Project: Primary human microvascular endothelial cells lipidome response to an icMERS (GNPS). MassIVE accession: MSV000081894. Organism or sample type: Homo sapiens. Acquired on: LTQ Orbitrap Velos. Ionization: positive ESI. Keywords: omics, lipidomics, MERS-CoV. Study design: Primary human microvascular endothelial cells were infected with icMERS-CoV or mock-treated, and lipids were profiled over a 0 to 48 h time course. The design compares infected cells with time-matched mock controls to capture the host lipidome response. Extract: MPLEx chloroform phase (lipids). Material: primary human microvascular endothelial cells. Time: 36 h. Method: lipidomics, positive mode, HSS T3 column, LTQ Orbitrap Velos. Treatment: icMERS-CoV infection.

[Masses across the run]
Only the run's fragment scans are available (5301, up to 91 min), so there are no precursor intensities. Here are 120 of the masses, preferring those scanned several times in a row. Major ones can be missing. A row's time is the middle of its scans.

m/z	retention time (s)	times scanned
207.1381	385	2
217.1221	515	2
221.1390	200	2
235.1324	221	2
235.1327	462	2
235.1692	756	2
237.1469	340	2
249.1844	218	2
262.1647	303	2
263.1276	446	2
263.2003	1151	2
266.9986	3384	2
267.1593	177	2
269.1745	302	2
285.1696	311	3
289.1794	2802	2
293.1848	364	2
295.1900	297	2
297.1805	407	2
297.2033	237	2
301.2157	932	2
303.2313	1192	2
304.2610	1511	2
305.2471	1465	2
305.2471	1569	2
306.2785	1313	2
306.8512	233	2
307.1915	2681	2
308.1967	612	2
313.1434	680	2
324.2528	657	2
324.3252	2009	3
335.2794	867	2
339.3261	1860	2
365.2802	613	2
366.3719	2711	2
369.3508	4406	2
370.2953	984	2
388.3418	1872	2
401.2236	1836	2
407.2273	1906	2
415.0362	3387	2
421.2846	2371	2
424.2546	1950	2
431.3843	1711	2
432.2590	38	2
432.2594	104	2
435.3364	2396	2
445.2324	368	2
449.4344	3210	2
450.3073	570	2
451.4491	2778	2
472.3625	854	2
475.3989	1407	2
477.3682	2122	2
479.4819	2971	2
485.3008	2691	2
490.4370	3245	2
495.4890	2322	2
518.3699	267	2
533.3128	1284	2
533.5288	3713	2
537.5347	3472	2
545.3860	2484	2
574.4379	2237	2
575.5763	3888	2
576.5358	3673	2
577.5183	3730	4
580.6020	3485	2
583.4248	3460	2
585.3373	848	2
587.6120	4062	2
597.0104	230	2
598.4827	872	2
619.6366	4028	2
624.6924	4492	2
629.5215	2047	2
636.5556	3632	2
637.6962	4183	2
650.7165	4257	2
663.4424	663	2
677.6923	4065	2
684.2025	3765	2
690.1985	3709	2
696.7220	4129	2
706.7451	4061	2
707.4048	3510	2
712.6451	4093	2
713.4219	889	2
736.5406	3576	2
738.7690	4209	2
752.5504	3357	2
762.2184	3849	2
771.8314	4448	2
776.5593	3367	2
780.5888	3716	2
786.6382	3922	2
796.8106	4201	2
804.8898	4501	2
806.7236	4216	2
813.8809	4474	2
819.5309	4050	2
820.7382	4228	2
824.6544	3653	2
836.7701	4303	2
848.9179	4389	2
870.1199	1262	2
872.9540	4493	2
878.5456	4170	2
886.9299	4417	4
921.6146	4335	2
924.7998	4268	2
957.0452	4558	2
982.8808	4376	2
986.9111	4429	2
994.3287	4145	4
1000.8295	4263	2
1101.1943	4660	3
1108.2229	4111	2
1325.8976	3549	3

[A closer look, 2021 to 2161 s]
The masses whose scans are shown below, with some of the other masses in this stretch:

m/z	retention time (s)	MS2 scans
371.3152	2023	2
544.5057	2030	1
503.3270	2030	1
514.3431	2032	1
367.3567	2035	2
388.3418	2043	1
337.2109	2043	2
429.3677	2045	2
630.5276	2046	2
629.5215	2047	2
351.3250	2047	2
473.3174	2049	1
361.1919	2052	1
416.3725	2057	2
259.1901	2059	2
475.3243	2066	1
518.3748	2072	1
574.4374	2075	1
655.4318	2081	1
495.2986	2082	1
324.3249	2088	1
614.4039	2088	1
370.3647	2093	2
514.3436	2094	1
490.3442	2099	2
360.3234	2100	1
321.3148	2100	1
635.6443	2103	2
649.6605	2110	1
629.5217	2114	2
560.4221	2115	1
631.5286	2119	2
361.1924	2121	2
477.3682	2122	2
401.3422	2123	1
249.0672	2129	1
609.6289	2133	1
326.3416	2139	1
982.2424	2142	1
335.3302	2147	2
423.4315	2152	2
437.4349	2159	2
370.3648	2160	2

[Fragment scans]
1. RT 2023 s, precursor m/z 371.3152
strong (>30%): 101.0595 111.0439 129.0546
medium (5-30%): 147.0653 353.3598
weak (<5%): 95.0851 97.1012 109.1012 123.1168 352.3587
Tentatively Di(2-ethylhexyl) adipate, CCCCC(CC)COC(=O)CCCCC(=O)OCC(CC)CCCC (C22H42O4, [M+H]+). (p = 0.65). Likely class: Fatty Acyls.
Peak assignments:
147.0653 = C6H11O4+
129.0546 = C6H9O3+
111.0439 = C6H7O2+
101.0595 = C5H9O2+
95.0851 = C7H11+
Chance of each structure for C22H42O4 [M+H]+:
0.65 Di(2-ethylhexyl) adipate, CCCCC(CC)COC(=O)CCCCC(=O)OCC(CC)CCCC
0.11 Dioctyl adipate, CCCCCCCCOC(=O)CCCCC(=O)OCCCCCCCC
0.24 not listed

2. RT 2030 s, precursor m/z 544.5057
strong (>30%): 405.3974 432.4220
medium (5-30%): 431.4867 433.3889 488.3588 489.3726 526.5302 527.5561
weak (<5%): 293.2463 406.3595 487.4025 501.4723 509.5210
Ranked ion formulas (unconfirmed): C36H66NO2+ 0.19. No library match.

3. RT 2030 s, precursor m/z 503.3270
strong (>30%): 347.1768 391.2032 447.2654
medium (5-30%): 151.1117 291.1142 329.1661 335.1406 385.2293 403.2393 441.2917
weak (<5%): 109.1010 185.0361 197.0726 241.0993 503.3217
Likely formula C30H47O4P ([M+H]+, ion C30H48O4P+). (p = 0.96). Likely class: Benzene and substituted derivatives.
Peak assignments:
447.2654 = C26H40O4P+
403.2393 = C24H36O3P+
391.2032 = C22H32O4P+
347.1768 = C20H28O3P+
335.1406 = C18H24O4P+
291.1142 = C16H20O3P+
151.1117 = C10H15O+
Chance of each structure for C30H47O4P [M+H]+:
0.42 bis(2,4-ditert-butylphenyl) 2-hydroxyethyl phosphite, CC(C)(C)c1ccc(OP(OCCO)Oc2ccc(C(C)(C)C)cc2C(C)(C)C)c(C(C)(C)C)c1
0.58 not listed

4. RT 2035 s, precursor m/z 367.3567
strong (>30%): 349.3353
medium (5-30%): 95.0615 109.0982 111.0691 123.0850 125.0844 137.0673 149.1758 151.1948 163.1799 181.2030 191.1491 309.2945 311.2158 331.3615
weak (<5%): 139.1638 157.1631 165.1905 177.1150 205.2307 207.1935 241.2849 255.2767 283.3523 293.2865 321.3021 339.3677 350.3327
Tentative composition C24H47O2+. Much of the strong signal is not assigned to this ion.

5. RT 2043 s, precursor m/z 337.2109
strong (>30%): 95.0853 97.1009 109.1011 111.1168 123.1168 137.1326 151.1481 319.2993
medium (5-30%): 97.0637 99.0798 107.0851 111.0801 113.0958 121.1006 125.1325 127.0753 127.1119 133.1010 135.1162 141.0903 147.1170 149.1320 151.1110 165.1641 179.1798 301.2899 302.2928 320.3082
Tentative composition C18H29N2O4+. This spectrum alone may not be enough to confirm it. (p = 0.51).
Peak assignments:
179.1798 = C13H23+
165.1641 = C12H21+
151.1481 = C11H19+
151.1110 = C10H15O+
149.1320 = C11H17+
147.1170 = C11H15+
141.0903 = C8H13O2+
137.1326 = C10H17+
135.1162 = C10H15+
133.1010 = C10H13+
127.1119 = C8H15O+
127.0753 = C7H11O2+
125.1325 = C9H17+
123.1168 = C9H15+
121.1006 = C9H13+
113.0958 = C7H13O+
111.1168 = C8H15+
111.0801 = C7H11O+
109.1011 = C8H13+
107.0851 = C8H11+
99.0798 = C6H11O+
97.1009 = C7H13+
95.0853 = C7H11+

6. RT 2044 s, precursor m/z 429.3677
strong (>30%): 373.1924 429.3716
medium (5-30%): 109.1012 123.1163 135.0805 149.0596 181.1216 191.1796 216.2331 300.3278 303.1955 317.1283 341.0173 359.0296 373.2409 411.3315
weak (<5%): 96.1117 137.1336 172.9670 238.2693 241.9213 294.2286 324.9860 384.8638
Tentative composition C27H50NaO2+. Another ion of the same compound would help confirm this.

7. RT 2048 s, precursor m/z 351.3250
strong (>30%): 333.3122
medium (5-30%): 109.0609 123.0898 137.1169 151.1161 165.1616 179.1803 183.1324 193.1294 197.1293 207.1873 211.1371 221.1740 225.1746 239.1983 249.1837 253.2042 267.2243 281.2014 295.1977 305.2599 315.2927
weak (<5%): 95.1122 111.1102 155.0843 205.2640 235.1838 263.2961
Composition C23H43O2+; not identified further. A better scan would help confirm this.

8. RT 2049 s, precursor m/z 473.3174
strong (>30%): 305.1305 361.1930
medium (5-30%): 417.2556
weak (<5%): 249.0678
Likely formula C29H45O3P ([M+H]+, ion C29H46O3P+). (p = 0.92). Likely class: Benzene and substituted derivatives.
Peak assignments:
417.2556 = C25H38O3P+
361.1930 = C21H30O3P+
305.1305 = C17H22O3P+
249.0678 = C13H14O3P+
Chance of each structure for C29H45O3P [M+H]+:
0.25 CC(C)(C)c1ccc(OP(C)(=O)Oc2ccc(C(C)(C)C)cc2C(C)(C)C)c(C(C)(C)C)c1
0.14 bis(2,4-ditert-butylphenyl) methyl phosphite, COP(Oc1ccc(C(C)(C)C)cc1C(C)(C)C)Oc1ccc(C(C)(C)C)cc1C(C)(C)C
0.11 Cc1cc(C(C)(C)C)c(OP(O)Oc2ccc(C(C)(C)C)cc2C(C)(C)C)c(C(C)(C)C)c1
0.50 not listed

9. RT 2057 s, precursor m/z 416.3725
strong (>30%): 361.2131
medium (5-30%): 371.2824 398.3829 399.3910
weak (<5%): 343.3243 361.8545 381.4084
Tentative composition C24H50NO4+. Much of the strong signal is not assigned to this ion.

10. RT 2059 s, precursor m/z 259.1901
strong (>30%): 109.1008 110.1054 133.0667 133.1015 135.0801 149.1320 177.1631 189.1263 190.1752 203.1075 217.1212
Likely formula C14H26O4 ([M+H]+, ion C14H27O4+). (p = 0.74).
Peak assignments:
177.1631 = C13H21+
149.1320 = C11H17+
135.0801 = C9H11O+
133.1015 = C10H13+
109.1008 = C8H13+
Chance of each structure for C14H26O4 [M+H]+:
0.37 Tetradecanedioic acid, O=C(O)CCCCCCCCCCCCC(=O)O
0.63 not listed

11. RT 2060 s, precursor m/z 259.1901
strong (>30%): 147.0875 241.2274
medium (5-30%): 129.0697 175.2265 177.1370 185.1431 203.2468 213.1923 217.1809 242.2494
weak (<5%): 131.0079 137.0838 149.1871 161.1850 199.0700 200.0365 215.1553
Tentative composition C14H27O4+. A better scan would help confirm this. Much of the strong signal is not assigned to this ion.

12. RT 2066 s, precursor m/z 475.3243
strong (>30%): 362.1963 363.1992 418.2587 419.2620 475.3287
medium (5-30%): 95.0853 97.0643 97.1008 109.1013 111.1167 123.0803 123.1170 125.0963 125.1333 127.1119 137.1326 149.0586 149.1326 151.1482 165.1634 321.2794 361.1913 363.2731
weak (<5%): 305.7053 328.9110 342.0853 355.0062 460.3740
Losses from the precursor: C4H8 to 419.2620. Fragments with one fitting formula: 165.1634 C12H21+, 151.1482 C11H19+, 149.1326 C11H17+, 137.1326 C10H17+, 127.1119 C8H15O+, 125.0963 C8H13O+, 123.1170 C9H15+, 123.0803 C8H11O+, 111.1167 C8H15+, 109.1013 C8H13+, 97.1008 C7H13+, 95.0853 C7H11+. No formula scored well. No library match.

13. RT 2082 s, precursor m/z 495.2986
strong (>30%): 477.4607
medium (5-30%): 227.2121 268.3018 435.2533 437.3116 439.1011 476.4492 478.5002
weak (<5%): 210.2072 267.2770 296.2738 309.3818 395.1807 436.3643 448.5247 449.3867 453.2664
Tentative composition C29H45NaO3P+. Another ion of the same compound would help confirm this. Much of the strong signal is not assigned to this ion.

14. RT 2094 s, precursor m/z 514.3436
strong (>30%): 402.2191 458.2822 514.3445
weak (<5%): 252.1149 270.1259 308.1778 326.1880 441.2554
Losses from the precursor: C4H8 to 458.2822. Ranked ion formulas (unconfirmed): C31H49NO3P+ 0.27. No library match.

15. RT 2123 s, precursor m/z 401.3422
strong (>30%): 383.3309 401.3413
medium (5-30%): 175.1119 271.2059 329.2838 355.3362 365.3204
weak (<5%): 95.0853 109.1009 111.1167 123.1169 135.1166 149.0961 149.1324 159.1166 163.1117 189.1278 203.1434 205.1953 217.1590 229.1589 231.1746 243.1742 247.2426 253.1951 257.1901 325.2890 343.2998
Composition C27H45O2+; not identified further. (p = 1.00). Likely class: Steroids and steroid derivatives.
Peak assignments:
401.3413 = C27H45O2+ precursor
383.3309 = C27H43O+
365.3204 = C27H41+
355.3362 = C26H43+
329.2838 = C23H37O+
271.2059 = C19H27O+
257.1901 = C18H25O+
243.1742 = C17H23O+
229.1589 = C16H21O+
217.1590 = C15H21O+
203.1434 = C14H19O+
189.1278 = C13H17O+
175.1119 = C12H15O+
95.0853 = C7H11+

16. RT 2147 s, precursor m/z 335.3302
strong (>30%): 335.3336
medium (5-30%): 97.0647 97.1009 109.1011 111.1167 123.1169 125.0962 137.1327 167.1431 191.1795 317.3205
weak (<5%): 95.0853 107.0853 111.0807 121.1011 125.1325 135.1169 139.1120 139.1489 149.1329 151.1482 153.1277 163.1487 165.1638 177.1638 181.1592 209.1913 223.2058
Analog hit: Lactobacillic acid | CCCCCCC1CC1CCCCCCCCCC(=O)O | [M+H-H2O]+ | delta +56.0626 | +C4H8. Ion formula C23H43O+. The link is tentative.
Peak assignments:
335.3336 = C23H43O+ precursor
317.3205 = C23H41+
223.2058 = C15H27O+
191.1795 = C14H23+
181.1592 = C12H21O+
177.1638 = C13H21+
167.1431 = C11H19O+
165.1638 = C12H21+
163.1487 = C12H19+
153.1277 = C10H17O+
151.1482 = C11H19+
149.1329 = C11H17+
139.1120 = C9H15O+
137.1327 = C10H17+
135.1169 = C10H15+
125.1325 = C9H17+
125.0962 = C8H13O+
123.1169 = C9H15+
121.1011 = C9H13+
111.1167 = C8H15+
111.0807 = C7H11O+
109.1011 = C8H13+
107.0853 = C8H11+
97.1009 = C7H13+
97.0647 = C6H9O+
95.0853 = C7H11+

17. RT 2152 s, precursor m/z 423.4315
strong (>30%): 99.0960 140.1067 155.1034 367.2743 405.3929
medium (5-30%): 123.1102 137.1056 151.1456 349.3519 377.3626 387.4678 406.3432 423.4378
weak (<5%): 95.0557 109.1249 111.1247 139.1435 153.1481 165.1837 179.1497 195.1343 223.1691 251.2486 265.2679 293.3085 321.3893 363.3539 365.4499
Tentative composition C27H55N2O+. A better scan would help confirm this. Much of the strong signal is not assigned to this ion.

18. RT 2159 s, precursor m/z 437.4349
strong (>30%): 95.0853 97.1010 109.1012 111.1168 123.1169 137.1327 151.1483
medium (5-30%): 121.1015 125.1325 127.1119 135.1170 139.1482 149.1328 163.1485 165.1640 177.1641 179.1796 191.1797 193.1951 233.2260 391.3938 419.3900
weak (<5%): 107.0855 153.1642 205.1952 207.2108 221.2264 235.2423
Likely formula C29H56O2 ([M+H]+, ion C29H57O2+). (p = 0.86).
Peak assignments:
391.3938 = C27H51O+
235.2423 = C17H31+
233.2260 = C17H29+
207.2108 = C15H27+
205.1952 = C15H25+
193.1951 = C14H25+
191.1797 = C14H23+
179.1796 = C13H23+
177.1641 = C13H21+
165.1640 = C12H21+
163.1485 = C12H19+
153.1642 = C11H21+
151.1483 = C11H19+
149.1328 = C11H17+
139.1482 = C10H19+
137.1327 = C10H17+
135.1170 = C10H15+
127.1119 = C8H15O+
125.1325 = C9H17+
123.1169 = C9H15+
121.1015 = C9H13+
111.1168 = C8H15+
109.1012 = C8H13+
107.0855 = C8H11+
97.1010 = C7H13+
95.0853 = C7H11+

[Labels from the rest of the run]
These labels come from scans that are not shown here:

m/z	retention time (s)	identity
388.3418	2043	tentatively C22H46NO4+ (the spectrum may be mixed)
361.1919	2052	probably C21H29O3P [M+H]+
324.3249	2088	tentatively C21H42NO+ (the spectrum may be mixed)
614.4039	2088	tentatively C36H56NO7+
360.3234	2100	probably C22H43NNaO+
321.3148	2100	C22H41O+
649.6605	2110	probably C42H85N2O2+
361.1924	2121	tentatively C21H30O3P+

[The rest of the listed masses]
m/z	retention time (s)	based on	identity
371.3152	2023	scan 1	tentatively Di(2-ethylhexyl) adipate, C22H42O4 [M+H]+, usually a lab contaminant
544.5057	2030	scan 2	unassigned
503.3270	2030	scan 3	probably C30H47O4P [M+H]+
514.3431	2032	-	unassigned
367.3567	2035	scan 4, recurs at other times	tentatively C24H47O2+ (the spectrum may be mixed) (perhaps background, or a peak's tail)
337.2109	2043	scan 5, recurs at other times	tentatively C18H29N2O4+ (perhaps background, or a peak's tail)
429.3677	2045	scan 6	tentatively C27H50NaO2+
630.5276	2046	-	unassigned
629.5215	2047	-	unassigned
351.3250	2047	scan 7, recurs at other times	probably C23H43O2+ (perhaps background, or a peak's tail)
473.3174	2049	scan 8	probably C29H45O3P [M+H]+
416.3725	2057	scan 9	tentatively C24H50NO4+ (the spectrum may be mixed)
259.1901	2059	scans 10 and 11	probably C14H26O4 [M+H]+
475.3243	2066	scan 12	unassigned
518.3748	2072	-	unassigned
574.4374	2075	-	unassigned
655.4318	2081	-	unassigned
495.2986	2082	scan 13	tentatively C29H45NaO3P+ (the spectrum may be mixed)
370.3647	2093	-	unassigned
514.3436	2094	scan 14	unassigned
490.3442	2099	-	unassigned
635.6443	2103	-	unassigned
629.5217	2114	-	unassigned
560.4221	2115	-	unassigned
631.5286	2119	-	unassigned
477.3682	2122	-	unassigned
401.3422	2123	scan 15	C27H45O2+
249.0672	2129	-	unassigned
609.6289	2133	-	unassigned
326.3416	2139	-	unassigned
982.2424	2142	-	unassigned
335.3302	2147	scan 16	C23H43O+
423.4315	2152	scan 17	tentatively C27H55N2O+ (the spectrum may be mixed)
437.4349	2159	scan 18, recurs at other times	probably C29H56O2 [M+H]+ (perhaps background, or a peak's tail)
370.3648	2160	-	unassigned